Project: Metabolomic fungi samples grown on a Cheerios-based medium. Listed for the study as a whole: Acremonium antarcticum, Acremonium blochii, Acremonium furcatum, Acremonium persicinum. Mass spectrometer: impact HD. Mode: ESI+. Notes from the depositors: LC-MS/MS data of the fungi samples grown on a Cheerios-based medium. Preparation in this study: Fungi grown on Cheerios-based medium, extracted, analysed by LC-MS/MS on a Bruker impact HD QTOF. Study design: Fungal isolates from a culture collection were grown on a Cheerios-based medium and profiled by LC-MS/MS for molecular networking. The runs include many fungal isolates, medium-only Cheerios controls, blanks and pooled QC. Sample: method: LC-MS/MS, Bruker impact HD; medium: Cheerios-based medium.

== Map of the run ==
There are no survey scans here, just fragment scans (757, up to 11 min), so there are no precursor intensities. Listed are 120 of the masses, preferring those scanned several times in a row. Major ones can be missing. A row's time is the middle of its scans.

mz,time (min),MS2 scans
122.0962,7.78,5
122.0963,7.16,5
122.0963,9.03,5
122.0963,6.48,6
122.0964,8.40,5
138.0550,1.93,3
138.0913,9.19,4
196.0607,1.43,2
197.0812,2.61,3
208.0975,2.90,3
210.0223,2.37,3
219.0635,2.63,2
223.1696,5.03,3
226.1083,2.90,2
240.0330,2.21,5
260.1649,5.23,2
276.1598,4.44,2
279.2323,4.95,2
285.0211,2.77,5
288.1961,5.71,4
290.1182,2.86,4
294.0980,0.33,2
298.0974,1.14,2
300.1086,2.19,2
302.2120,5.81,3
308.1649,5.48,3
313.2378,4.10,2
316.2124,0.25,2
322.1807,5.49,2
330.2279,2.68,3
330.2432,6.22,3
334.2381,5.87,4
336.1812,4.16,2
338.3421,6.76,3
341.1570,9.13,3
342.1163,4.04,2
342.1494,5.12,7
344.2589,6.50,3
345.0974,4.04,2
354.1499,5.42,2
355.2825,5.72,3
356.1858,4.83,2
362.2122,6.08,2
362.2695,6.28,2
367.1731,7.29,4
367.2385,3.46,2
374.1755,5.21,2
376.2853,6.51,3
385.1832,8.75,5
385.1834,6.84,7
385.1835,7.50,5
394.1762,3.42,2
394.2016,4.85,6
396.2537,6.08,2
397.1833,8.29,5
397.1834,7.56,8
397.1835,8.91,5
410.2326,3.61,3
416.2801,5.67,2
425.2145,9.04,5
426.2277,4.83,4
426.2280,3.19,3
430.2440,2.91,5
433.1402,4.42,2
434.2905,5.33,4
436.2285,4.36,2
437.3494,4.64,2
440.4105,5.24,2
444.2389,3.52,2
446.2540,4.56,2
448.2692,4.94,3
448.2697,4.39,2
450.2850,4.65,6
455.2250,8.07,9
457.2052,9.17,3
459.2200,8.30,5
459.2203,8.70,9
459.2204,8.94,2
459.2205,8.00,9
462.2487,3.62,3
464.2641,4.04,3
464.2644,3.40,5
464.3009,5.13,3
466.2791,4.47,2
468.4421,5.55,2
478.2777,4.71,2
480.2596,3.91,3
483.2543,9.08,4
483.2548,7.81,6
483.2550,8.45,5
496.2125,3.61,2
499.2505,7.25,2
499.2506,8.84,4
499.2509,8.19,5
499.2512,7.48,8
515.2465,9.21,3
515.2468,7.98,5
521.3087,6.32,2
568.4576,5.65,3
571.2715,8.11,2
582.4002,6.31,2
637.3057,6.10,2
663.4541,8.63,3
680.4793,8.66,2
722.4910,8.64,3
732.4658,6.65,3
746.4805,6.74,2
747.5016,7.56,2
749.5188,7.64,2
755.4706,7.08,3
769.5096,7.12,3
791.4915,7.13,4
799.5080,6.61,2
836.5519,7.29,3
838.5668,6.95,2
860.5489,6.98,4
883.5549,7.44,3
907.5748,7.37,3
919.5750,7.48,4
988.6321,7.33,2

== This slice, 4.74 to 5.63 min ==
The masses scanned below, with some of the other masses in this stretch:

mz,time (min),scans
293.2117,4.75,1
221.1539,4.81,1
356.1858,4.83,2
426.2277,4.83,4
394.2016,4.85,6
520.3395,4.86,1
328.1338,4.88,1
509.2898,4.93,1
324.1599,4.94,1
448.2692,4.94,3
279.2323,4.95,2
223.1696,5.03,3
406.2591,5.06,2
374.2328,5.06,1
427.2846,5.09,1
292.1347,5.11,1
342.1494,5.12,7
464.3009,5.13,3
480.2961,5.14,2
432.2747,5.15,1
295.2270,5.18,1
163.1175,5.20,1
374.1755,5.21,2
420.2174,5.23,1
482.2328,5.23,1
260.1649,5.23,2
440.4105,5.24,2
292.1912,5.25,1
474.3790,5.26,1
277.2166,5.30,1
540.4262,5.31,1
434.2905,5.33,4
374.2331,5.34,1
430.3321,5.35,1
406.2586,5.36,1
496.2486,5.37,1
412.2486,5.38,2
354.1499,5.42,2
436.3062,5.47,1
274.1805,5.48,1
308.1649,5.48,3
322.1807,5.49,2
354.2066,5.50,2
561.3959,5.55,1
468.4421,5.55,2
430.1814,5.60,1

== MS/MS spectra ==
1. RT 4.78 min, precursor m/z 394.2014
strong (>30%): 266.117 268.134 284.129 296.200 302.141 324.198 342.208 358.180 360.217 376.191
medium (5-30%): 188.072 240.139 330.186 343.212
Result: The ion is C24H28NO4+. This scan alone may not settle the call.

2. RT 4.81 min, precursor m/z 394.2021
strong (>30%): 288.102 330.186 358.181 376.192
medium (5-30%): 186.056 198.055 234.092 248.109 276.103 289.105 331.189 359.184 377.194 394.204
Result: The ion is C24H28NO4+.
Annotated peaks: 394.204 precursor; 376.192 C24H26NO3+ loss of H2O; 358.181 C24H24NO2+ loss of 2 H2O; 330.186 C23H24NO+ loss of CH2O2 + H2O; 276.103 C18H14NO2+; 234.092 C16H12NO+; 198.055 C12H8NO2+; 186.056 C11H8NO2+

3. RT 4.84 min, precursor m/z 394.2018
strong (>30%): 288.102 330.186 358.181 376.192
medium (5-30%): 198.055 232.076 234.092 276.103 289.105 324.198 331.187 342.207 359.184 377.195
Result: The ion is C24H28NO4+.
Annotated peaks: 376.192 C24H26NO3+ loss of H2O; 358.181 C24H24NO2+ loss of 2 H2O; 330.186 C23H24NO+ loss of CH2O2 + H2O; 276.103 C18H14NO2+; 234.092 C16H12NO+; 232.076 C16H10NO+; 198.055 C12H8NO2+

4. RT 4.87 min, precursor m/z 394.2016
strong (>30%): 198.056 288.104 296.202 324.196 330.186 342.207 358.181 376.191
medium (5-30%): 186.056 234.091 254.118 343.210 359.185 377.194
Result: The ion is C24H28NO4+.
Annotated peaks: 376.191 C24H26NO3+ loss of H2O; 358.181 C24H24NO2+ loss of 2 H2O; 330.186 C23H24NO+ loss of CH2O2 + H2O; 324.196 C21H26NO2+ loss of C3H2O2; 296.202 C20H26NO+ loss of C4H2O3; 254.118 C16H16NO2+; 234.091 C16H12NO+; 198.056 C12H8NO2+; 186.056 C11H8NO2+

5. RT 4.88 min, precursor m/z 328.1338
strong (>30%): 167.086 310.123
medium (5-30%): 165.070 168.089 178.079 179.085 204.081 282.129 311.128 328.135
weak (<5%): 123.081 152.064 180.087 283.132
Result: C22H18NO2+; most likely C22H17NO2 as [M+H]+. No structure assigned.
Annotated peaks: 328.135 precursor; 310.123 C22H16NO+ loss of H2O; 282.129 C21H16N+ loss of CH2O2; 204.081 C15H10N+; 179.085 C14H11+; 167.086 C13H11+; 165.070 C13H9+

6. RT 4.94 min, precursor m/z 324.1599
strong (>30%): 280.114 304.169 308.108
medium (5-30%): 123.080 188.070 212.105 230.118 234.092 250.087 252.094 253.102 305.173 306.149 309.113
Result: Neutral losses: H2O to 306.149.

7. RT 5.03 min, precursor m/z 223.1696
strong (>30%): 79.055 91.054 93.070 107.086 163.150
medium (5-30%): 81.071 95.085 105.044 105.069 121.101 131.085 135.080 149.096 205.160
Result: C14H23O2+; most likely C14H22O2 as [M+H]+. No structure assigned.
Annotated peaks: 205.160 C14H21O+ loss of H2O; 149.096 C10H13O+ loss of C4H10O; 135.080 C9H11O+ loss of C5H12O; 121.101 C9H13+; 107.086 C8H11+; 105.069 C8H9+; 95.085 C7H11+; 93.070 C7H9+; 91.054 C7H7+; 81.071 C6H9+; 79.055 C6H7+

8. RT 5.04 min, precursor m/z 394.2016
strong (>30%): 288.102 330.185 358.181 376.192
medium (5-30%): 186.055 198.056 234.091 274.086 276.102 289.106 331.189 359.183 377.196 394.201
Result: The ion is C24H28NO4+.
Annotated peaks: 394.201 precursor; 376.192 C24H26NO3+ loss of H2O; 358.181 C24H24NO2+ loss of 2 H2O; 330.185 C23H24NO+ loss of CH2O2 + H2O; 276.102 C18H14NO2+; 234.091 C16H12NO+; 198.056 C12H8NO2+; 186.055 C11H8NO2+

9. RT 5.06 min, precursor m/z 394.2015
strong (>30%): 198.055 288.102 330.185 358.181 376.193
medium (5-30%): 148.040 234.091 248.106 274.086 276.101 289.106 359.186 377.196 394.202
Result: The ion is C24H28NO4+.
Annotated peaks: 394.202 precursor; 376.193 C24H26NO3+ loss of H2O; 358.181 C24H24NO2+ loss of 2 H2O; 330.185 C23H24NO+ loss of CH2O2 + H2O; 276.101 C18H14NO2+; 248.106 C17H14NO+; 234.091 C16H12NO+; 198.055 C12H8NO2+; 148.040 C8H6NO2+

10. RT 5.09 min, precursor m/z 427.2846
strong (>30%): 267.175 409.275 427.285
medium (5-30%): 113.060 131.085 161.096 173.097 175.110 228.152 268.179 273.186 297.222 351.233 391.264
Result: The ion is C27H39O4+. Likely class: Steroids and steroid derivatives.
Annotated peaks: 427.285 precursor; 409.275 C27H37O3+ loss of H2O; 391.264 C27H35O2+ loss of 2 H2O; 351.233 C24H31O2+ loss of C3H8O2; 297.222 C21H29O+; 273.186 C18H25O2+; 267.175 C19H23O+; 228.152 C16H20O+•; 173.097 C12H13O+; 161.096 C11H13O+; 131.085 C10H11+; 113.060 C6H9O2+

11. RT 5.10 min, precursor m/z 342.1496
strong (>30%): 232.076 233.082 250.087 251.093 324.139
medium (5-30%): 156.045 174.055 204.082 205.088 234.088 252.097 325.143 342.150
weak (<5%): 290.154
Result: The ion is C23H20NO2+.
Annotated peaks: 342.150 precursor; 324.139 C23H18NO+ loss of H2O; 250.087 C16H12NO2+ loss of C7H8; 232.076 C16H10NO+; 204.082 C15H10N+; 174.055 C10H8NO2+; 156.045 C10H6NO+

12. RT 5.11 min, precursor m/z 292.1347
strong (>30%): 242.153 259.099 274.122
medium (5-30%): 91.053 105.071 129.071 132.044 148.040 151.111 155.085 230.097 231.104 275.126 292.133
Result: Fragments with one fitting formula: 155.085 C12H11+, 129.071 C10H9+, 105.071 C8H9+.

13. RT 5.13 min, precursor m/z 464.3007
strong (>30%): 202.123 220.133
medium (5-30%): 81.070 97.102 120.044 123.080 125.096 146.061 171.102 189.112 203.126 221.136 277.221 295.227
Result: C26H42NO6+; most likely C26H41NO6 as [M+H]+. No structure assigned.
Annotated peaks: 295.227 C18H31O3+; 220.133 C13H18NO2+; 202.123 C13H16NO+; 189.112 C9H17O4+; 171.102 C9H15O3+; 146.061 C9H8NO+; 125.096 C8H13O+; 120.044 C7H6NO+; 81.070 C6H9+

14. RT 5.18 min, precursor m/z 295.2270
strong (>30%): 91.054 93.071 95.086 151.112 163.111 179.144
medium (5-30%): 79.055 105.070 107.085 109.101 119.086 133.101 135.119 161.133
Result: C18H31O3+; most likely C18H30O3 as [M+H]+. No structure assigned. Likely class: Fatty Acyls.
Annotated peaks: 179.144 C12H19O+; 163.111 C11H15O+; 161.133 C12H17+; 151.112 C10H15O+; 133.101 C10H13+; 119.086 C9H11+; 109.101 C8H13+; 107.085 C8H11+; 105.070 C8H9+; 95.086 C7H11+; 93.071 C7H9+; 91.054 C7H7+

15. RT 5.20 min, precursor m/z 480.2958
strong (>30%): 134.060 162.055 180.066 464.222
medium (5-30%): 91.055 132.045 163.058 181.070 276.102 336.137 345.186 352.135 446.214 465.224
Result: Best ion formula, uncertain: C26H42NO7+.
Annotated peaks: 180.066 C9H10NO3+; 162.055 C9H8NO2+; 134.060 C8H8NO+; 132.045 C8H6NO+; 91.055 C7H7+

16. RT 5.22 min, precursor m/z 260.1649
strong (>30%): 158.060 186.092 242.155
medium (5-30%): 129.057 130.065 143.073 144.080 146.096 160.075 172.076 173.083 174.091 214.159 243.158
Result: C16H22NO2+; most likely C16H21NO2 as [M+H]+. No structure assigned.
Annotated peaks: 242.155 C16H20NO+ loss of H2O; 214.159 C15H20N+ loss of CH2O2; 186.092 C12H12NO+ loss of C4H10O; 174.091 C11H12NO+ loss of C5H10O; 173.083 C11H11NO+•; 172.076 C11H10NO+ loss of C5H12O; 160.075 C10H10NO+; 158.060 C10H8NO+; 146.096 C10H12N+; 144.080 C10H10N+; 143.073 C10H9N+•; 130.065 C9H8N+; 129.057 C9H7N+•

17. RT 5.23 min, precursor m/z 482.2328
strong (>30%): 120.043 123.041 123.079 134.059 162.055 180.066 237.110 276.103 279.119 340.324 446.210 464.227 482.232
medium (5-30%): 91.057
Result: Neutral losses: 2 H2O to 446.210.

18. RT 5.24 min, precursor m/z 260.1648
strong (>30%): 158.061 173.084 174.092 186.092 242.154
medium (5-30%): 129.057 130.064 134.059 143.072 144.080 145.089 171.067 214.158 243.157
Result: C16H22NO2+; most likely C16H21NO2 as [M+H]+. No structure assigned.
Annotated peaks: 242.154 C16H20NO+ loss of H2O; 214.158 C15H20N+ loss of CH2O2; 186.092 C12H12NO+ loss of C4H10O; 174.092 C11H12NO+ loss of C5H10O; 173.084 C11H11NO+•; 171.067 C11H9NO+•; 158.061 C10H8NO+; 145.089 C10H11N+•; 144.080 C10H10N+; 143.072 C10H9N+•; 134.059 C8H8NO+; 129.057 C9H7N+•

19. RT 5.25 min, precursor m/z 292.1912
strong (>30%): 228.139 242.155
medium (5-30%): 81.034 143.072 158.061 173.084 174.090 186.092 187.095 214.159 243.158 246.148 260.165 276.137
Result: C17H26NO3+; most likely C17H25NO3 as [M+H]+. No structure assigned.
Annotated peaks: 260.165 C16H22NO2+ loss of CH4O; 246.148 C15H20NO2+ loss of C2H6O; 242.155 C16H20NO+; 228.139 C15H18NO+; 214.159 C15H20N+ loss of C2H6O3; 173.084 C11H11NO+•; 158.061 C10H8NO+; 81.034 C5H5O+

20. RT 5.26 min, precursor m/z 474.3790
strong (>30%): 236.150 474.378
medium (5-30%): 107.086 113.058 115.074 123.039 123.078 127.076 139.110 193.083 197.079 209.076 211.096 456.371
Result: Best ion formula, uncertain: C26H52NO6+.
Annotated peaks: 474.378 precursor; 456.371 C26H50NO5+ loss of H2O; 236.150 C10H22NO5+; 211.096 C11H15O4+; 127.076 C7H11O2+; 107.086 C8H11+

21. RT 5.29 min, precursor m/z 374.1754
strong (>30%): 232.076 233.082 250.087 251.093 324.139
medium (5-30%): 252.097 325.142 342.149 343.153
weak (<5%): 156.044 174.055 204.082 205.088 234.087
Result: C24H24NO3+; most likely C24H23NO3 as [M+H]+. No structure assigned.
Annotated peaks: 342.149 C23H20NO2+ loss of CH4O; 324.139 C23H18NO+; 251.093 C16H13NO2+•; 250.087 C16H12NO2+; 232.076 C16H10NO+; 204.082 C15H10N+

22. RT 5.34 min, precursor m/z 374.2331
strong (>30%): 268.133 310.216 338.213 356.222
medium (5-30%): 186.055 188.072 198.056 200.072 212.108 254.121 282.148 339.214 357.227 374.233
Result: The ion is C22H32NO4+.
Annotated peaks: 374.233 precursor; 356.222 C22H30NO3+ loss of H2O; 338.213 C22H28NO2+ loss of 2 H2O; 310.216 C21H28NO+ loss of CH2O2 + H2O; 198.056 C12H8NO2+; 186.055 C11H8NO2+
Chance of each structure for C22H31NO4 [M+H]+: Songorine N-oxide, C=C1C2CC3(C1O)C1CC4C5(C)CCC(O)C4(C3CC2=O)C1[N+]([O-])(CC)C5 0.14; none of these 0.86

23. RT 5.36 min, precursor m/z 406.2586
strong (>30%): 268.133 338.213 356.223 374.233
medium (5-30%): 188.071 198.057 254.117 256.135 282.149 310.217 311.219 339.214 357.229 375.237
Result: C23H36NO5+; most likely C23H35NO5 as [M+H]+. No structure assigned.
Annotated peaks: 374.233 C22H32NO4+ loss of CH4O; 356.223 C22H30NO3+; 338.213 C22H28NO2+; 310.217 C21H28NO+; 188.071 C11H10NO2+

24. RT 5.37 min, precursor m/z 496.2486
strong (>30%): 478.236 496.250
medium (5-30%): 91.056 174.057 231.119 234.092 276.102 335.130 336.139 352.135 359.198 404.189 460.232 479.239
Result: Unknown.

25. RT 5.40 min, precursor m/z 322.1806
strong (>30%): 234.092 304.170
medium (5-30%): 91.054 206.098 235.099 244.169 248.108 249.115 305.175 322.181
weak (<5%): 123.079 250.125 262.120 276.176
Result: The ion is C21H24NO2+.
Annotated peaks: 322.181 precursor; 304.170 C21H22NO+ loss of H2O; 276.176 C20H22N+ loss of CH2O2; 248.108 C17H14NO+ loss of C4H10O; 234.092 C16H12NO+ loss of C5H12O; 91.054 C7H7+

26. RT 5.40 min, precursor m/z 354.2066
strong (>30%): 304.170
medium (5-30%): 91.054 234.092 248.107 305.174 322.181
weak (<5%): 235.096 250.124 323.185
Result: The ion is C22H28NO3+.
Annotated peaks: 322.181 C21H24NO2+ loss of CH4O; 304.170 C21H22NO+; 91.054 C7H7+

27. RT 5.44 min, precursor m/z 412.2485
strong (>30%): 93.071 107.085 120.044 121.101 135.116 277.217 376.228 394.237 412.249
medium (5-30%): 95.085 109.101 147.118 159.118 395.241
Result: The ion is C25H34NO4+.
Annotated peaks: 412.249 precursor; 394.237 C25H32NO3+ loss of H2O; 376.228 C25H30NO2+ loss of 2 H2O; 277.217 C18H29O2+; 121.101 C9H13+; 120.044 C7H6NO+; 109.101 C8H13+; 107.085 C8H11+; 95.085 C7H11+; 93.071 C7H9+

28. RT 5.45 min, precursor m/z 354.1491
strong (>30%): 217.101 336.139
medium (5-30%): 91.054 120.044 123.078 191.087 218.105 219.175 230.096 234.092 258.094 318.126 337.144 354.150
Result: Neutral losses: H2O to 336.139. Fragments with one fitting formula: 91.054 C7H7+. Possible markers: 91.054 (benzyl or tropylium). Formula candidates: C16H24N3O4S+, score 0.33.

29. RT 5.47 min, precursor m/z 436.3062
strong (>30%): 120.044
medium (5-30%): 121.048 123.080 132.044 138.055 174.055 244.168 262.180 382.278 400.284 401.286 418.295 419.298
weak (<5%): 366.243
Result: The ion is C25H42NO5+.
Annotated peaks: 418.295 C25H40NO4+ loss of H2O; 400.284 C25H38NO3+ loss of 2 H2O; 366.243 C24H32NO2+; 262.180 C16H24NO2+; 174.055 C10H8NO2+; 138.055 C7H8NO2+; 132.044 C8H6NO+; 120.044 C7H6NO+

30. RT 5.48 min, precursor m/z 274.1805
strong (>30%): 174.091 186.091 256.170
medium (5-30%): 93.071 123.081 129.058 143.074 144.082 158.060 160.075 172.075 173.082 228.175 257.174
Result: C17H24NO2+; most likely C17H23NO2 as [M+H]+. No structure assigned.
Annotated peaks: 256.170 C17H22NO+ loss of H2O; 228.175 C16H22N+ loss of CH2O2; 186.091 C12H12NO+ loss of C5H12O; 174.091 C11H12NO+; 172.075 C11H10NO+; 158.060 C10H8NO+; 144.082 C10H10N+; 129.058 C9H7N+•; 93.071 C7H9+
Chance of each structure for C17H23NO2 [M+H]+: CC1CCC2C(C1)Nc1c(C(=O)O)cccc1C2(C)C 0.31; none of these 0.69

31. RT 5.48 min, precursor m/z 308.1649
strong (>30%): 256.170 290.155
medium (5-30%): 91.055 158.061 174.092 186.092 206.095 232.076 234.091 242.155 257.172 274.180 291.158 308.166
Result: C20H22NO2+; most likely C20H21NO2 as [M+H]+. No structure assigned.
Annotated peaks: 308.166 precursor; 290.155 C20H20NO+ loss of H2O; 242.155 C16H20NO+ loss of C4H2O; 234.091 C16H12NO+ loss of C4H10O; 186.092 C12H12NO+; 174.092 C11H12NO+; 158.061 C10H8NO+; 91.055 C7H7+

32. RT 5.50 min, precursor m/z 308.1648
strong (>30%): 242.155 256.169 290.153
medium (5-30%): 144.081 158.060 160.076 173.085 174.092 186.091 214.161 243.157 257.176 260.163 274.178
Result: C20H22NO2+; most likely C20H21NO2 as [M+H]+. No structure assigned.
Annotated peaks: 290.153 C20H20NO+ loss of H2O; 242.155 C16H20NO+ loss of C4H2O; 186.091 C12H12NO+; 174.092 C11H12NO+; 160.076 C10H10NO+; 158.060 C10H8NO+; 144.081 C10H10N+

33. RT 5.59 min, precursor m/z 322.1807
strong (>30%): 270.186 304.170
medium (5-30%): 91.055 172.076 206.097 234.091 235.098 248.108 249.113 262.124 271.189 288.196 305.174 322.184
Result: The ion is C21H24NO2+.
Annotated peaks: 322.184 precursor; 304.170 C21H22NO+ loss of H2O; 262.124 C18H16NO+ loss of C3H8O; 248.108 C17H14NO+ loss of C4H10O; 234.091 C16H12NO+ loss of C5H12O; 206.097 C15H12N+; 172.076 C11H10NO+; 91.055 C7H7+

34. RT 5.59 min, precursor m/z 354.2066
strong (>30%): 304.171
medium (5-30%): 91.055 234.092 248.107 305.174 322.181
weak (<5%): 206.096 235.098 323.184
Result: The ion is C22H28NO3+.
Annotated peaks: 322.181 C21H24NO2+ loss of CH4O; 304.171 C21H22NO+; 91.055 C7H7+

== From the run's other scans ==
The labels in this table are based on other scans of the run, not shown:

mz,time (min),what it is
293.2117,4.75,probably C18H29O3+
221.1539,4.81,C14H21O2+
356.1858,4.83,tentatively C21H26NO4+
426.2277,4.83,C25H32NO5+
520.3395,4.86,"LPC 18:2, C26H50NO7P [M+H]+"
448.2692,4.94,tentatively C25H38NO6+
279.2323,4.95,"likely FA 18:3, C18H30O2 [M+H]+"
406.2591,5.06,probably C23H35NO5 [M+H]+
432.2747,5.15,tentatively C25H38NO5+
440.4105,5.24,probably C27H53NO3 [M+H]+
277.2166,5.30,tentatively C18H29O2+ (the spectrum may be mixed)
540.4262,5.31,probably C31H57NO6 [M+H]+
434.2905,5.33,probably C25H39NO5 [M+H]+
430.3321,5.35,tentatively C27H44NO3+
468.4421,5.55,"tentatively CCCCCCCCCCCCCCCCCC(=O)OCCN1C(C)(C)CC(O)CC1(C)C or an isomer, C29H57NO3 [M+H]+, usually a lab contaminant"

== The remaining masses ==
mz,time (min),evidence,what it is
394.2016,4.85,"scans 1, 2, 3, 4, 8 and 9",probably C24H28NO4+
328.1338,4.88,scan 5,probably C22H17NO2 [M+H]+
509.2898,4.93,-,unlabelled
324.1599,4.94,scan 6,unlabelled
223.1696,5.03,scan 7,probably C14H22O2 [M+H]+
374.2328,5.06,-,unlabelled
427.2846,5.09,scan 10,C27H39O4+
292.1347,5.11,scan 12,unlabelled
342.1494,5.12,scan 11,C23H20NO2+
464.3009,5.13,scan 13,probably C26H41NO6 [M+H]+
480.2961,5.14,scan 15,tentatively C26H42NO7+
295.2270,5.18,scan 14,probably C18H30O3 [M+H]+
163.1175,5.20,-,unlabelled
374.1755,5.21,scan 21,probably C24H23NO3 [M+H]+
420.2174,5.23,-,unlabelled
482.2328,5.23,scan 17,unlabelled
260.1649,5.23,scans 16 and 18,probably C16H21NO2 [M+H]+
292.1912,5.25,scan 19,probably C17H25NO3 [M+H]+
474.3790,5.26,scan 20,tentatively C26H52NO6+
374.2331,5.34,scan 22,C22H32NO4+
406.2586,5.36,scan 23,probably C23H35NO5 [M+H]+
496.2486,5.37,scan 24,unlabelled
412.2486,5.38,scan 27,C25H34NO4+
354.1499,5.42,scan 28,unlabelled
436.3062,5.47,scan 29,C25H42NO5+
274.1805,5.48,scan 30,probably C17H23NO2 [M+H]+
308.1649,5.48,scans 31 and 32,probably C20H21NO2 [M+H]+
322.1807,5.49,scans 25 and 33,C21H24NO2+
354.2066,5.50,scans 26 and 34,C22H28NO3+
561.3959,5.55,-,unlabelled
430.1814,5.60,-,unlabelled